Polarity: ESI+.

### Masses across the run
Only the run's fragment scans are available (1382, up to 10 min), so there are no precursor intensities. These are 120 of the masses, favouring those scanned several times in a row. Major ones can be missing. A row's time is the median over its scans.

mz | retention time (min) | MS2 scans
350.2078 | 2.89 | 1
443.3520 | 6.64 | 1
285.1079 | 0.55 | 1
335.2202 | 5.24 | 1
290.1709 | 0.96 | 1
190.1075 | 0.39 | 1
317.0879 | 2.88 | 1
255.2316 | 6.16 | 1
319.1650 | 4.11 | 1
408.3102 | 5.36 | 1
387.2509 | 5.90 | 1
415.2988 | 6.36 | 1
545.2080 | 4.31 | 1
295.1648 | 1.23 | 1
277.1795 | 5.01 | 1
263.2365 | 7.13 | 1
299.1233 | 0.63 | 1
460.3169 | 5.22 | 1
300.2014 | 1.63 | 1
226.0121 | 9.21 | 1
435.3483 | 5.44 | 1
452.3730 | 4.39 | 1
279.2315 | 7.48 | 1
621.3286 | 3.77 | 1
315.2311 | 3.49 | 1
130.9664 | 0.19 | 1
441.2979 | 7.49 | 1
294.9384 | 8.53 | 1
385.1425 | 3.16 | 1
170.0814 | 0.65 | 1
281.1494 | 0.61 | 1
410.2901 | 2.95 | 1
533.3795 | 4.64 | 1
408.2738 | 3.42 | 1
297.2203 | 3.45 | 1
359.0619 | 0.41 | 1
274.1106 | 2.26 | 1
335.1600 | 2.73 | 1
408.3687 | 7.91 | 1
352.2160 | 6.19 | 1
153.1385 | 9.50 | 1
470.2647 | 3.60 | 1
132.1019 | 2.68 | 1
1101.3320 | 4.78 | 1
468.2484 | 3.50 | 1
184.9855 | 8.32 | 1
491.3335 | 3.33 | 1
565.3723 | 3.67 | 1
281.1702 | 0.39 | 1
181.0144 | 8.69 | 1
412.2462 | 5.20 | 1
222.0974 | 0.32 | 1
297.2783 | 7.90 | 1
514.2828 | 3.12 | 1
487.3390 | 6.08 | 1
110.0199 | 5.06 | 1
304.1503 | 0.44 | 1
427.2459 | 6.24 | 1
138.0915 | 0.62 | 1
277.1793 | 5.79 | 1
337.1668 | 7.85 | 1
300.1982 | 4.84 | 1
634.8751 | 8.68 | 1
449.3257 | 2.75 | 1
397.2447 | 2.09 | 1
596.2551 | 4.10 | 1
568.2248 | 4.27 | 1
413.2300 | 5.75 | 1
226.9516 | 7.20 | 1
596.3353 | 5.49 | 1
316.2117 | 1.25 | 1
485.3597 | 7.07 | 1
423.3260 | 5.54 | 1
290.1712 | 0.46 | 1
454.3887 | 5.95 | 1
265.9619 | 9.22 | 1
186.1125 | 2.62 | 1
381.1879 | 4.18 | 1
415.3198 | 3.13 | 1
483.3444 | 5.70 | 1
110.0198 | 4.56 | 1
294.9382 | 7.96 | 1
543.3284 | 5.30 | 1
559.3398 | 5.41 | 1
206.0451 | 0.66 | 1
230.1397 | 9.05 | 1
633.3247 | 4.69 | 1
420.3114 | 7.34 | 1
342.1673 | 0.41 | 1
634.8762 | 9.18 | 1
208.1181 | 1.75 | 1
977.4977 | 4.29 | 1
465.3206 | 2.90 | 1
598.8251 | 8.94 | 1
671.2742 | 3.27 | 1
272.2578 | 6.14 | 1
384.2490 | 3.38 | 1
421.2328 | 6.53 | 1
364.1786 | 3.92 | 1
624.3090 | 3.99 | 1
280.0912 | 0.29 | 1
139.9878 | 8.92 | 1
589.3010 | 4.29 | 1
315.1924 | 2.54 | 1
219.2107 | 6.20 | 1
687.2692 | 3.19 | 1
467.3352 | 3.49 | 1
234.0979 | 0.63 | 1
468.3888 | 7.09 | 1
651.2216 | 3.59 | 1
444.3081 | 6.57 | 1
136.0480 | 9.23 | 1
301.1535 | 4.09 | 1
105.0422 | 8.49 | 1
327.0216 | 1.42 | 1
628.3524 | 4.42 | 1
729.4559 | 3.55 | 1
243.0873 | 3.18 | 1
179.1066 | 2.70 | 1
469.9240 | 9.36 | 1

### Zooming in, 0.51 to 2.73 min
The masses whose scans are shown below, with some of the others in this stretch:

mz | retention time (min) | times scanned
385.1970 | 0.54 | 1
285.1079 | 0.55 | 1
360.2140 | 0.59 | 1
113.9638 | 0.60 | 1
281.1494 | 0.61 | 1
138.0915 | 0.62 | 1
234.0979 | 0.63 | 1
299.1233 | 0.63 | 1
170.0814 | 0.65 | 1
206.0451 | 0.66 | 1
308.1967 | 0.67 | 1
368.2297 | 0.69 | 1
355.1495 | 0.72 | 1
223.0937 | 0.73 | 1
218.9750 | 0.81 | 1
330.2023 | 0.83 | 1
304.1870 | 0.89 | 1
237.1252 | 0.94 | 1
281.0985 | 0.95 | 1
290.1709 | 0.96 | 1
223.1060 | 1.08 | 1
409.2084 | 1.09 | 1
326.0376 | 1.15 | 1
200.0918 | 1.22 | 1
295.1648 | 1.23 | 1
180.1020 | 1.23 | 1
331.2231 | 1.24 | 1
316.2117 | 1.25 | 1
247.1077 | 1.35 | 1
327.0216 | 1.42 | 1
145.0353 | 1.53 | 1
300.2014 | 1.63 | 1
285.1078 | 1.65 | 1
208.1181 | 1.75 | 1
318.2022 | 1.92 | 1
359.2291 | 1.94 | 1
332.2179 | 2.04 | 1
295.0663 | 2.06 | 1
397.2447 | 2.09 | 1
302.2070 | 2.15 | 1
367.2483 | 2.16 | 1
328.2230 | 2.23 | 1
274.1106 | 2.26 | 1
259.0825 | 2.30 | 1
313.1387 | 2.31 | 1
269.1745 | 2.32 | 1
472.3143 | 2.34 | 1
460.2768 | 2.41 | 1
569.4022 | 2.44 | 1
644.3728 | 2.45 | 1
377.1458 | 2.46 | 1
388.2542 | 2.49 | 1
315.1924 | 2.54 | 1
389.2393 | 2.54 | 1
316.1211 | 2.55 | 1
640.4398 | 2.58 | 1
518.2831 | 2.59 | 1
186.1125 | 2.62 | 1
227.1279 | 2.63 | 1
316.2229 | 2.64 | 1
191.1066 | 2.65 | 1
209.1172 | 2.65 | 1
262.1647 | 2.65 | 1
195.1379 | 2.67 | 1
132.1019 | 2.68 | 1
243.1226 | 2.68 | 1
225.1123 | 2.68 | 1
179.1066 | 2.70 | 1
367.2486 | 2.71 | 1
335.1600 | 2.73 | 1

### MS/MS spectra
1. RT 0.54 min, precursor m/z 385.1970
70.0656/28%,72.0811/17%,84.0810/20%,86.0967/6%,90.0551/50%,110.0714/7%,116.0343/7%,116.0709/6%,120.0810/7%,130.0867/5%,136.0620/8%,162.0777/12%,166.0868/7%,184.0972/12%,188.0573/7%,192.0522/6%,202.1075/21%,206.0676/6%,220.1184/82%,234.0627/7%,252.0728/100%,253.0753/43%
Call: Small ions: 130.0867 C6H12NO2+, 120.0810 C8H10N+, 116.0709 C5H10NO2+, 116.0343 C4H6NO3+, 90.0551 C3H8NO2+, 86.0967 C5H12N+, 84.0810 C5H10N+, 72.0811 C4H10N+, 70.0656 C4H8N+.

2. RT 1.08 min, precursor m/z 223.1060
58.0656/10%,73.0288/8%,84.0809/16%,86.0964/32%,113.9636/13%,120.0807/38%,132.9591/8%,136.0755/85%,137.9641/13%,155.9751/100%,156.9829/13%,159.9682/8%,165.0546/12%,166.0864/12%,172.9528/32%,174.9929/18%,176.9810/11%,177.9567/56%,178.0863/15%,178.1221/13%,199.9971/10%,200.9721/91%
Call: Best ion formula, uncertain: C9H16N2NaO3+. This ion alone may not settle the call. Some main peaks are unassigned, so the spectrum may be mixed.

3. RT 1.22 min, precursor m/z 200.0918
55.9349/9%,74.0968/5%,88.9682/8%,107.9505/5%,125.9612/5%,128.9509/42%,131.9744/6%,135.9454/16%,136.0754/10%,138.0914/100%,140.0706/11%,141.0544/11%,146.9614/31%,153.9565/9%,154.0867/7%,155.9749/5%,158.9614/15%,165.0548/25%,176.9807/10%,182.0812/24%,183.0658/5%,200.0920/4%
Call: Composition C9H14NO4+; not identified further. This ion alone may not settle the call.
Peaks: 136.0754 C8H10NO+ | 138.0914 C8H12NO+ | 140.0706 C7H10NO2+ | 141.0544 C7H9O3+ | 154.0867 C8H12NO2+ | 165.0548 C9H9O3+ | 182.0812 C9H12NO3+ | 183.0658 C9H11O4+ | 200.0920 C9H14NO4+ (precursor)

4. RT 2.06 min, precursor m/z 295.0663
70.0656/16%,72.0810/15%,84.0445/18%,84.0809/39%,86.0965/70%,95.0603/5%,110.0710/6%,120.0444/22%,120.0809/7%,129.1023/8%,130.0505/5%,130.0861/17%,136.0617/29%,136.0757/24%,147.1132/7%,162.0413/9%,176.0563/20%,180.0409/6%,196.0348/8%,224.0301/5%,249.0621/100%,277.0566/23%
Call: Mass differences fit H2O to 277.0566, CH2O2 to 249.0621. Small ions: 130.0505 C5H8NO3+, 110.0710 C5H8N3+, 95.0603 C5H7N2+, 86.0965 C5H12N+, 84.0809 C5H10N+, 84.0445 C4H6NO+, 72.0810 C4H10N+, 70.0656 C4H8N+.

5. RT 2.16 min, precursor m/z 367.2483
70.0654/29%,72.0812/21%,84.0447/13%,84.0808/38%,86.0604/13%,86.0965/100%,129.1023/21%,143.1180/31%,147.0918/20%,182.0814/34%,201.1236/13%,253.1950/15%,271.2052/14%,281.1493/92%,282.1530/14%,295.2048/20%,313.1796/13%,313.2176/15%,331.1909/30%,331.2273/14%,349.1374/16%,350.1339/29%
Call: Mass differences fit 2 H2O to 331.2273, 3 H2O to 313.2176. Small ions: 147.0918 C9H11N2+, 143.1180 C7H15N2O+, 129.1023 C6H13N2O+, 86.0965 C5H12N+, 86.0604 C4H8NO+, 84.0808 C5H10N+, 84.0447 C4H6NO+, 72.0812 C4H10N+, 70.0654 C4H8N+.

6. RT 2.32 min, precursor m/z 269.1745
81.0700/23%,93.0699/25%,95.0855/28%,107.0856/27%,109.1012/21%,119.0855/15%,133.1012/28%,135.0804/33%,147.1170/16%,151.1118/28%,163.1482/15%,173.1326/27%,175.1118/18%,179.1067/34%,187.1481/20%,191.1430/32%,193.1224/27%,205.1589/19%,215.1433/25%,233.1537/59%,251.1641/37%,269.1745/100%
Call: Ion C15H25O4+, likely [M+H]+ of C15H24O4; structure open.
Structure candidates for C15H24O4 [M+H]+, most likely first: Deoxydihydro-artemisinin, CC1CCC2C(C)C(O)OC3OC4(C)CCC1C32O4, p=0.10 | CC1CCC2C(C)COC3OC4(C)CCC1C32OO4, p=0.03 | something else, p=0.87
Peaks: 81.0700 C6H9+ | 93.0699 C7H9+ | 95.0855 C7H11+ | 107.0856 C8H11+ | 109.1012 C8H13+ | 119.0855 C9H11+ | 133.1012 C10H13+ | 135.0804 C9H11O+ | 147.1170 C11H15+ | 151.1118 C10H15O+ | 163.1482 C12H19+ | 173.1326 C13H17+ | 175.1118 C12H15O+ | 179.1067 C11H15O2+ | 187.1481 C14H19+ | 191.1430 C13H19O+ | 193.1224 C12H17O2+ | 205.1589 C14H21O+ | 215.1433 C15H19O+ | 233.1537 C15H21O2+ | 251.1641 C15H23O3+ | 269.1745 C15H25O4+ (precursor)

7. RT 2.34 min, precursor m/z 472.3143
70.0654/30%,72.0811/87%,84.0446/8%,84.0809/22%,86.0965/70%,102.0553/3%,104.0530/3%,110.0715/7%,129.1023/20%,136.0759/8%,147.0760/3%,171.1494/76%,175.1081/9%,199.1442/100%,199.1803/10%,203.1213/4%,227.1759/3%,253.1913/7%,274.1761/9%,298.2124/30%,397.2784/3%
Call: Ion C22H42N5O6+, likely [M+H]+ of C22H41N5O6; structure open.
Peaks: 70.0654 C4H8N+ | 72.0811 C4H10N+ | 84.0446 C4H6NO+ | 84.0809 C5H10N+ | 86.0965 C5H12N+ | 110.0715 C5H8N3+ | 129.1023 C6H13N2O+ | 136.0759 C8H10NO+ | 171.1494 C9H19N2O+ | 175.1081 C7H15N2O3+ | 199.1442 C10H19N2O2+ | 199.1803 C11H23N2O+ | 253.1913 C14H25N2O2+ | 274.1761 C12H24N3O4+ | 298.2124 C15H28N3O3+

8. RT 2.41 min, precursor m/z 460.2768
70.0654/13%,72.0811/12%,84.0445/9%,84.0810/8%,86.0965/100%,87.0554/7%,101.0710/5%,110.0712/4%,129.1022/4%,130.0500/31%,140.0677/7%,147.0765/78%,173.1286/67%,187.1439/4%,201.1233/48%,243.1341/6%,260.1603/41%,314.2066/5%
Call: Ion C20H38N5O7+, likely [M+H]+ of C20H37N5O7; structure open.
Peaks: 70.0654 C4H8N+ | 72.0811 C4H10N+ | 84.0445 C4H6NO+ | 84.0810 C5H10N+ | 86.0965 C5H12N+ | 87.0554 C3H7N2O+ | 101.0710 C4H9N2O+ | 130.0500 C5H8NO3+ | 147.0765 C5H11N2O3+ | 173.1286 C8H17N2O2+ | 201.1233 C9H17N2O3+ | 243.1341 C11H19N2O4+ | 260.1603 C11H22N3O4+ | 314.2066 C15H28N3O4+

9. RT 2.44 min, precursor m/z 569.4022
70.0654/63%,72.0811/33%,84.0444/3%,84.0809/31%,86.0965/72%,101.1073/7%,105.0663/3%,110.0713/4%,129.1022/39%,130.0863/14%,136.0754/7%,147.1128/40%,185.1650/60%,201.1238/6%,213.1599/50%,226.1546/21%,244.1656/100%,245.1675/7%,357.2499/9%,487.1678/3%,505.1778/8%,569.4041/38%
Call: Ion C28H53N6O6+, likely [M+H]+ of C28H52N6O6; structure open.
Peaks: 70.0654 C4H8N+ | 72.0811 C4H10N+ | 84.0809 C5H10N+ | 86.0965 C5H12N+ | 101.1073 C5H13N2+ | 129.1022 C6H13N2O+ | 130.0863 C6H12NO2+ | 136.0754 C8H10NO+ | 147.1128 C6H15N2O2+ | 185.1650 C10H21N2O+ | 201.1238 C9H17N2O3+ | 213.1599 C11H21N2O2+ | 226.1546 C11H20N3O2+ | 244.1656 C11H22N3O3+ | 357.2499 C17H33N4O4+ | 569.4041 C28H53N6O6+ (precursor)

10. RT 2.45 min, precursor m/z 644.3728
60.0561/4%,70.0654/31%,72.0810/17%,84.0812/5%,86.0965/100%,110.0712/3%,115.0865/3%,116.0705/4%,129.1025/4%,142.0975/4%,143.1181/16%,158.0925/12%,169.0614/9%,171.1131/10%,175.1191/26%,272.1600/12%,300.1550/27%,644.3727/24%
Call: Composition C27H50N9O9+; not identified further.
Peaks: 70.0654 C4H8N+ | 72.0810 C4H10N+ | 84.0812 C5H10N+ | 86.0965 C5H12N+ | 142.0975 C6H12N3O+ | 143.1181 C7H15N2O+ | 158.0925 C6H12N3O2+ | 169.0614 C7H9N2O3+ | 171.1131 C8H15N2O2+ | 175.1191 C6H15N4O2+ | 272.1600 C12H22N3O4+ | 300.1550 C13H22N3O5+ | 644.3727 C27H50N9O9+ (precursor)

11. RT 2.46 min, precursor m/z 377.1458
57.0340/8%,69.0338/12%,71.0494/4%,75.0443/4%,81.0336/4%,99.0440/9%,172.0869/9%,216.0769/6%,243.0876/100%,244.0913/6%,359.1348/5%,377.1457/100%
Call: Neutral formula C17H20N4O6 ([M+H]+); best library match Riboflavin, SMILES n1c2c(O)nc(=O)nc-2n(CC(O)C(O)C(O)CO)c2cc(C)c(C)cc12.
Peaks: 57.0340 C3H5O+ | 69.0338 C4H5O+ | 71.0494 C4H7O+ | 75.0443 C3H7O2+ | 81.0336 C5H5O+ | 99.0440 C5H7O2+ | 172.0869 C10H10N3+ | 216.0769 C11H10N3O2+ | 359.1348 C17H19N4O5+ | 377.1457 C17H21N4O6+ (precursor)

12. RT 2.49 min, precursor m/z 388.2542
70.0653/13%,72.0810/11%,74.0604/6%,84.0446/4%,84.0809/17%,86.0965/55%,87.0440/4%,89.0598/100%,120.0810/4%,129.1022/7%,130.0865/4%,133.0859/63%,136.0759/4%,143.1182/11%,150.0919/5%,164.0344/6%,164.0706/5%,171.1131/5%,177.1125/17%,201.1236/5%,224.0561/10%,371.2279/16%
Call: Composition C16H38NO9+; not identified further.
Peaks: 87.0440 C4H7O2+ | 89.0598 C4H9O2+ | 133.0859 C6H13O3+ | 150.0919 C9H12NO+ | 164.0706 C9H10NO2+ | 177.1125 C8H17O4+ | 371.2279 C16H35O9+

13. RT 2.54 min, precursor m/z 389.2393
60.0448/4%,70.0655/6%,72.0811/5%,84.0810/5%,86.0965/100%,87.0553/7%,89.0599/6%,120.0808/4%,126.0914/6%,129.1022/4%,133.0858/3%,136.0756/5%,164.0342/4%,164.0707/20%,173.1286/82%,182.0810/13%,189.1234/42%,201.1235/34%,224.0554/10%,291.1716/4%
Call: Ion C17H33N4O6+, likely [M+H]+ of C17H32N4O6; structure open. Class: Polypeptides.
Structure candidates for C17H32N4O6 [M+H]+, most likely first: CC(C)CC(NC(=O)C(N)CO)C(=O)NC(CC(C)C)C(=O)NCC(=O)O (in silico), p=0.12 | CCC(C)C(NC(=O)C(N)CO)C(=O)NC(CC(C)C)C(=O)NCC(=O)O (in silico), p=0.03 | something else, p=0.85
Peaks: 60.0448 C2H6NO+ | 70.0655 C4H8N+ | 72.0811 C4H10N+ | 84.0810 C5H10N+ | 86.0965 C5H12N+ | 87.0553 C3H7N2O+ | 89.0599 C4H9O2+ | 126.0914 C7H12NO+ | 129.1022 C6H13N2O+ | 136.0756 C8H10NO+ | 164.0342 C8H6NO3+ | 164.0707 C9H10NO2+ | 173.1286 C8H17N2O2+ | 182.0810 C9H12NO3+ | 189.1234 C8H17N2O3+ | 201.1235 C9H17N2O3+

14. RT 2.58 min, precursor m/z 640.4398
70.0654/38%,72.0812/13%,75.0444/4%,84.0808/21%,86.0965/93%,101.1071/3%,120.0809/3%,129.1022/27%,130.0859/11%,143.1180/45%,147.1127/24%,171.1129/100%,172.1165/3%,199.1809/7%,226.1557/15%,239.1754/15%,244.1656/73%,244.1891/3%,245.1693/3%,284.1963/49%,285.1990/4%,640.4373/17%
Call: Ion C31H58N7O7+, likely [M+H]+ of C31H57N7O7; structure open.
Peaks: 70.0654 C4H8N+ | 72.0812 C4H10N+ | 84.0808 C5H10N+ | 86.0965 C5H12N+ | 129.1022 C6H13N2O+ | 130.0859 C6H12NO2+ | 143.1180 C7H15N2O+ | 147.1127 C6H15N2O2+ | 171.1129 C8H15N2O2+ | 199.1809 C11H23N2O+ | 226.1557 C11H20N3O2+ | 239.1754 C13H23N2O2+ | 244.1656 C11H22N3O3+ | 284.1963 C14H26N3O3+ | 640.4373 C31H58N7O7+ (precursor)

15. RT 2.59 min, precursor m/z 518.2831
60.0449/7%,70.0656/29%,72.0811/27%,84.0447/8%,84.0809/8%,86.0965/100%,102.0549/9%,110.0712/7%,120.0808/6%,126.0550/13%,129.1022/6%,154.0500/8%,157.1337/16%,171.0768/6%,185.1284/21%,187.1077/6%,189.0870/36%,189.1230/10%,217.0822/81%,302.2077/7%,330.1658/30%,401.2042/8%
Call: Ion C22H40N5O9+, likely [M+H]+ of C22H39N5O9; structure open.
Peaks: 60.0449 C2H6NO+ | 70.0656 C4H8N+ | 72.0811 C4H10N+ | 84.0447 C4H6NO+ | 84.0809 C5H10N+ | 86.0965 C5H12N+ | 102.0549 C4H8NO2+ | 110.0712 C5H8N3+ | 120.0808 C8H10N+ | 126.0550 C6H8NO2+ | 129.1022 C6H13N2O+ | 154.0500 C7H8NO3+ | 157.1337 C8H17N2O+ | 171.0768 C7H11N2O3+ | 185.1284 C9H17N2O2+ | 187.1077 C8H15N2O3+ | 189.0870 C7H13N2O4+ | 189.1230 C8H17N2O3+ | 217.0822 C8H13N2O5+ | 302.2077 C14H28N3O4+ | 330.1658 C14H24N3O6+ | 401.2042 C17H29N4O7+

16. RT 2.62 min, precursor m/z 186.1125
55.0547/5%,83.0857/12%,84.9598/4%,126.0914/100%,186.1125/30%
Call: Composition C9H16NO3+; not identified further.
Peaks: 55.0547 C4H7+ | 83.0857 C6H11+ | 126.0914 C7H12NO+ | 186.1125 C9H16NO3+ (precursor)

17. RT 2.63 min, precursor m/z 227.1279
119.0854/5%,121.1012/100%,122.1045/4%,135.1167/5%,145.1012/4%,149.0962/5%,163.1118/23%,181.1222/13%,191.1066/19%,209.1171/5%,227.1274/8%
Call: Composition C12H19O4+; not identified further.
Peaks: 119.0854 C9H11+ | 121.1012 C9H13+ | 135.1167 C10H15+ | 145.1012 C11H13+ | 149.0962 C10H13O+ | 163.1118 C11H15O+ | 181.1222 C11H17O2+ | 191.1066 C12H15O2+ | 209.1171 C12H17O3+ | 227.1274 C12H19O4+ (precursor)

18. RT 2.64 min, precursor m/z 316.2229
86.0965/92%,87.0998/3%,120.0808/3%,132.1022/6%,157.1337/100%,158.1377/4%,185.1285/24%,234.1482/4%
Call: Ion C15H30N3O4+, likely [M+H]+ of C15H29N3O4; structure open.
Structure candidates for C15H29N3O4 [M+H]+, most likely first: Ala-Ile-Ile, CCC(C)C(NC(=O)C(NC(=O)C(C)N)C(C)CC)C(=O)O, p=0.08 | Ala-Ile-Leu, CCC(C)C(NC(=O)C(C)N)C(=O)NC(CC(C)C)C(=O)O, p=0.06 | Ala-Leu-Ile, CCC(C)C(NC(=O)C(CC(C)C)NC(=O)C(C)N)C(=O)O, p=0.05 | Ala-Leu-Leu, CC(C)CC(NC(=O)C(CC(C)C)NC(=O)C(C)N)C(=O)O, p=0.03 | something else, p=0.78
Peaks: 86.0965 C5H12N+ | 132.1022 C6H14NO2+ | 157.1337 C8H17N2O+ | 185.1285 C9H17N2O2+ | 234.1482 C14H20NO2+

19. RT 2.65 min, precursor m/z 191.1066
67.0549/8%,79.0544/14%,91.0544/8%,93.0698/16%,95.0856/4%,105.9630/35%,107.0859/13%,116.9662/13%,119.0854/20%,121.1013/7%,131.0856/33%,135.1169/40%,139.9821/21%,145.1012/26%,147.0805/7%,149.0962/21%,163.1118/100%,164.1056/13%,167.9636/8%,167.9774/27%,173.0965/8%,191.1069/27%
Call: Composition C12H15O2+; not identified further.
Peaks: 67.0549 C5H7+ | 79.0544 C6H7+ | 91.0544 C7H7+ | 93.0698 C7H9+ | 107.0859 C8H11+ | 119.0854 C9H11+ | 121.1013 C9H13+ | 131.0856 C10H11+ | 135.1169 C10H15+ | 145.1012 C11H13+ | 147.0805 C10H11O+ | 149.0962 C10H13O+ | 163.1118 C11H15O+ | 173.0965 C12H13O+ | 191.1069 C12H15O2+ (precursor)

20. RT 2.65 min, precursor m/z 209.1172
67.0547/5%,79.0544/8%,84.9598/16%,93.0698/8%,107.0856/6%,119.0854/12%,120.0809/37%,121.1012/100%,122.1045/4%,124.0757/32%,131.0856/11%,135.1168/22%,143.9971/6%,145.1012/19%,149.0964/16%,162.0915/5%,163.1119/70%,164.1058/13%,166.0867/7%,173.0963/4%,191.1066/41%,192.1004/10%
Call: Level 3: C12H16O3 | [M+H]+ | 2-Methyl-3-methoxy-4-phenylbutyric acid or isomer | COC(Cc1ccccc1)C(C)C(=O)O.
Peaks: 67.0547 C5H7+ | 79.0544 C6H7+ | 93.0698 C7H9+ | 107.0856 C8H11+ | 119.0854 C9H11+ | 121.1012 C9H13+ | 131.0856 C10H11+ | 135.1168 C10H15+ | 145.1012 C11H13+ | 149.0964 C10H13O+ | 163.1119 C11H15O+ | 173.0963 C12H13O+ | 191.1066 C12H15O2+

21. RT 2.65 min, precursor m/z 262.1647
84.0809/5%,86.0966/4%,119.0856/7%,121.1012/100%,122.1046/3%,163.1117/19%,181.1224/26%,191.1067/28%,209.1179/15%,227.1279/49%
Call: Composition C12H24NO5+; not identified further.
Peaks: 119.0856 C9H11+ | 121.1012 C9H13+ | 163.1117 C11H15O+ | 181.1224 C11H17O2+ | 191.1067 C12H15O2+ | 209.1179 C12H17O3+ | 227.1279 C12H19O4+

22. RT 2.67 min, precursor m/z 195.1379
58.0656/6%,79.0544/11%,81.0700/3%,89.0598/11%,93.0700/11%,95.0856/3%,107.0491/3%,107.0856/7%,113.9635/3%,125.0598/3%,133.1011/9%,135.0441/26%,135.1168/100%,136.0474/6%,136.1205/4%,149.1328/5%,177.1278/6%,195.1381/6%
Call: Composition C12H19O2+; not identified further.
Peaks: 79.0544 C6H7+ | 93.0700 C7H9+ | 107.0856 C8H11+ | 133.1011 C10H13+ | 135.1168 C10H15+ | 149.1328 C11H17+ | 177.1278 C12H17O+ | 195.1381 C12H19O2+ (precursor)

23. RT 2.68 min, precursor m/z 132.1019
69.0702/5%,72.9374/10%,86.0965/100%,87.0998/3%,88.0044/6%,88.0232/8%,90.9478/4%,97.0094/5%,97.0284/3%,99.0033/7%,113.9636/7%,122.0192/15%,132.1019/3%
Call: Ion C6H14NO2+, likely [M+H]+ of C6H13NO2; structure open.
Structure candidates for C6H13NO2 [M+H]+, most likely first: Leucine, CC(C)CC(N)C(=O)O, p=0.24 | Isoleucine, CCC(C)C(N)C(=O)O, p=0.08 | Norleucine, CCCCC(N)C(=O)O, p=0.03 | something else, p=0.65
Peaks: 69.0702 C5H9+ | 86.0965 C5H12N+ | 132.1019 C6H14NO2+ (precursor)

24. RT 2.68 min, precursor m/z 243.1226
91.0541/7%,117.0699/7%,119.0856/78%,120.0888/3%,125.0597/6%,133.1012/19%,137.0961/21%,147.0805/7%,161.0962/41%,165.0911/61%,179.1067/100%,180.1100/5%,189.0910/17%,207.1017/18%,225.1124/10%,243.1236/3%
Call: Ion C12H19O5+, likely [M+H]+ of C12H18O5; structure open.
Peaks: 91.0541 C7H7+ | 117.0699 C9H9+ | 119.0856 C9H11+ | 125.0597 C7H9O2+ | 133.1012 C10H13+ | 137.0961 C9H13O+ | 147.0805 C10H11O+ | 161.0962 C11H13O+ | 165.0911 C10H13O2+ | 179.1067 C11H15O2+ | 189.0910 C12H13O2+ | 207.1017 C12H15O3+ | 225.1124 C12H17O4+ | 243.1236 C12H19O5+ (precursor)

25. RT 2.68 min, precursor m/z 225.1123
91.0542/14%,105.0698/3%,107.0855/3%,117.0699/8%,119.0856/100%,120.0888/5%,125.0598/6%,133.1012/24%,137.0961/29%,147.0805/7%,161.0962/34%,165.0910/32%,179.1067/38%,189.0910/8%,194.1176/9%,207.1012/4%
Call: Elutes with scan 24, and the two masses fit one molecule, C12H18O5, as [M+H]+ there and [M+H-H2O]+ here. The ion is then C12H17O4+.
Peaks: 91.0542 C7H7+ | 117.0699 C9H9+ | 119.0856 C9H11+ | 125.0598 C7H9O2+ | 133.1012 C10H13+ | 137.0961 C9H13O+ | 147.0805 C10H11O+ | 161.0962 C11H13O+ | 165.0910 C10H13O2+ | 179.1067 C11H15O2+ | 189.0910 C12H13O2+

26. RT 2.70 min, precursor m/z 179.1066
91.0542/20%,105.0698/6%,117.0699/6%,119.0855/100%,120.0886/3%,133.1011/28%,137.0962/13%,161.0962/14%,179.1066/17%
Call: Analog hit: 3-hydroxy-4,6-nonadienoic acid | CCC=CC=CC(O)CC(=O)O | [M+H-H2O]+ | delta +26.0157 | +C2H2. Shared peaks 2, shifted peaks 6. That gives C11H15O2+. Probably C2H2 more (two carbons and a double bond); the site is not known. The link is tentative.
Peaks: 91.0542 C7H7+ | 105.0698 C8H9+ | 117.0699 C9H9+ | 119.0855 C9H11+ | 133.1011 C10H13+ | 137.0962 C9H13O+ | 161.0962 C11H13O+ | 179.1066 C11H15O2+ (precursor)

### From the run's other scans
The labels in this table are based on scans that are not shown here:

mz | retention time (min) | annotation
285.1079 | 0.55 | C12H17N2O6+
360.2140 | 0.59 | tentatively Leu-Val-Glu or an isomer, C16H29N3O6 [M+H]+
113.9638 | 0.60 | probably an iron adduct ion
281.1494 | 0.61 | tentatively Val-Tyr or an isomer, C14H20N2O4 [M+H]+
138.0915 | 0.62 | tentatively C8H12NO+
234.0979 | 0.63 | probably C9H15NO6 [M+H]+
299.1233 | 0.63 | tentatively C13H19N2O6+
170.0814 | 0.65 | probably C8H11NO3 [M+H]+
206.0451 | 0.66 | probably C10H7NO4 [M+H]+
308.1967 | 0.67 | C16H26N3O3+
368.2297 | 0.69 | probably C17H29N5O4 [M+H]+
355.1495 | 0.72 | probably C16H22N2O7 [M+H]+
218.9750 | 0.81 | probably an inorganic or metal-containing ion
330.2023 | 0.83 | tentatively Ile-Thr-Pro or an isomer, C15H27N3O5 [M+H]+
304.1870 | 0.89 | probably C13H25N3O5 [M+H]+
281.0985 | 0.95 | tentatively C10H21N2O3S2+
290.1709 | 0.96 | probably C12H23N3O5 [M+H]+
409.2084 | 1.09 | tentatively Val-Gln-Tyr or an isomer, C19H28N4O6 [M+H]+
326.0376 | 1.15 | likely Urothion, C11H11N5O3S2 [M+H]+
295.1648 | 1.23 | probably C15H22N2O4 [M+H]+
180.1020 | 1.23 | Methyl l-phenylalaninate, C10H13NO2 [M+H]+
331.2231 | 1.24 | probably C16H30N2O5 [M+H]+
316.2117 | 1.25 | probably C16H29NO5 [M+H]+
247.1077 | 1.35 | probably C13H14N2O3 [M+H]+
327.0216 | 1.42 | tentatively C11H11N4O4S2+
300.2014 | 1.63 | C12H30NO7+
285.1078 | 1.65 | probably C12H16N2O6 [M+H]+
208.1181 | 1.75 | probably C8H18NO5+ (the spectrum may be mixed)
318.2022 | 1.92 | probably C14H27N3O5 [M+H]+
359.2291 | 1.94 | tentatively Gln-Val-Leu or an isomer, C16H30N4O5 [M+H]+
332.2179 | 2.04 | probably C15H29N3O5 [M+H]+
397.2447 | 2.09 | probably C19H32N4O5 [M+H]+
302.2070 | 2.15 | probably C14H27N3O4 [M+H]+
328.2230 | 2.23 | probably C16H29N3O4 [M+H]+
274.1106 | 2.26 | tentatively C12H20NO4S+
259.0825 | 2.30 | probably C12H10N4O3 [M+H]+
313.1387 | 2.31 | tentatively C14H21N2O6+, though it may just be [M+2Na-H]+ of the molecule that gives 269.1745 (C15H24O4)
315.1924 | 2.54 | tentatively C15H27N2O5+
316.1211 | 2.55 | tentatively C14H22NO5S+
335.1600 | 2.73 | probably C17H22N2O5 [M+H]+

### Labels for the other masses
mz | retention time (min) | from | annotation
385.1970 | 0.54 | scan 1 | unknown
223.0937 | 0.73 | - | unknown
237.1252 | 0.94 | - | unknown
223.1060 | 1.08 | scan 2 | tentatively C9H16N2NaO3+ (the spectrum may be mixed)
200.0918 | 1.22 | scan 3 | probably C9H14NO4+
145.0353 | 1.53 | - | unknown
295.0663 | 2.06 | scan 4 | unknown
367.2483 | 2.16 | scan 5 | unknown
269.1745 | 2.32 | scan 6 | probably C15H24O4 [M+H]+
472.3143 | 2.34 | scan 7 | probably C22H41N5O6 [M+H]+
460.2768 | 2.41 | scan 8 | probably C20H37N5O7 [M+H]+
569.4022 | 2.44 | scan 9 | probably C28H52N6O6 [M+H]+
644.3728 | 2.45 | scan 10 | C27H50N9O9+
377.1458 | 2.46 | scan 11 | putatively Riboflavin, C17H20N4O6 [M+H]+
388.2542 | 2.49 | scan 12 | C16H38NO9+
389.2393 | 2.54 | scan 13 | probably C17H32N4O6 [M+H]+
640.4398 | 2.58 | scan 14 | probably C31H57N7O7 [M+H]+
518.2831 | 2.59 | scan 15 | probably C22H39N5O9 [M+H]+
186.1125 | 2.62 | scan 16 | C9H16NO3+
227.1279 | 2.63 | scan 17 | C12H19O4+
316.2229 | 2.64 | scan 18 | probably C15H29N3O4 [M+H]+
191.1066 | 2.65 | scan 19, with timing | probably [M+H-H2O]+ of the molecule that gives 209.1172 (tentatively 2-Methyl-3-methoxy-4-phenylbutyric acid or an isomer)
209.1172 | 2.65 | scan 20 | tentatively 2-Methyl-3-methoxy-4-phenylbutyric acid or an isomer, C12H16O3 [M+H]+
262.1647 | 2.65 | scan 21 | C12H24NO5+
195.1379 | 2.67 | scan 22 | C12H19O2+
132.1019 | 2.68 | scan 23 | probably C6H13NO2 [M+H]+
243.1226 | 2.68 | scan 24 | probably C12H18O5 [M+H]+
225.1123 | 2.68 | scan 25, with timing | probably [M+H-H2O]+ of the molecule that gives 243.1226 (C12H18O5)
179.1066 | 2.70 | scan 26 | C11H15O2+
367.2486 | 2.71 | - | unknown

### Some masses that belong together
- At 2.65 min, 2 masses probably come from one molecule, tentatively 2-Methyl-3-methoxy-4-phenylbutyric acid or an isomer (C12H16O3): 209.1172 [M+H]+ and 191.1066 [M+H-H2O]+.
- At 2.68 min, 2 masses probably come from one molecule, C12H18O5: 243.1226 [M+H]+ and 225.1123 [M+H-H2O]+.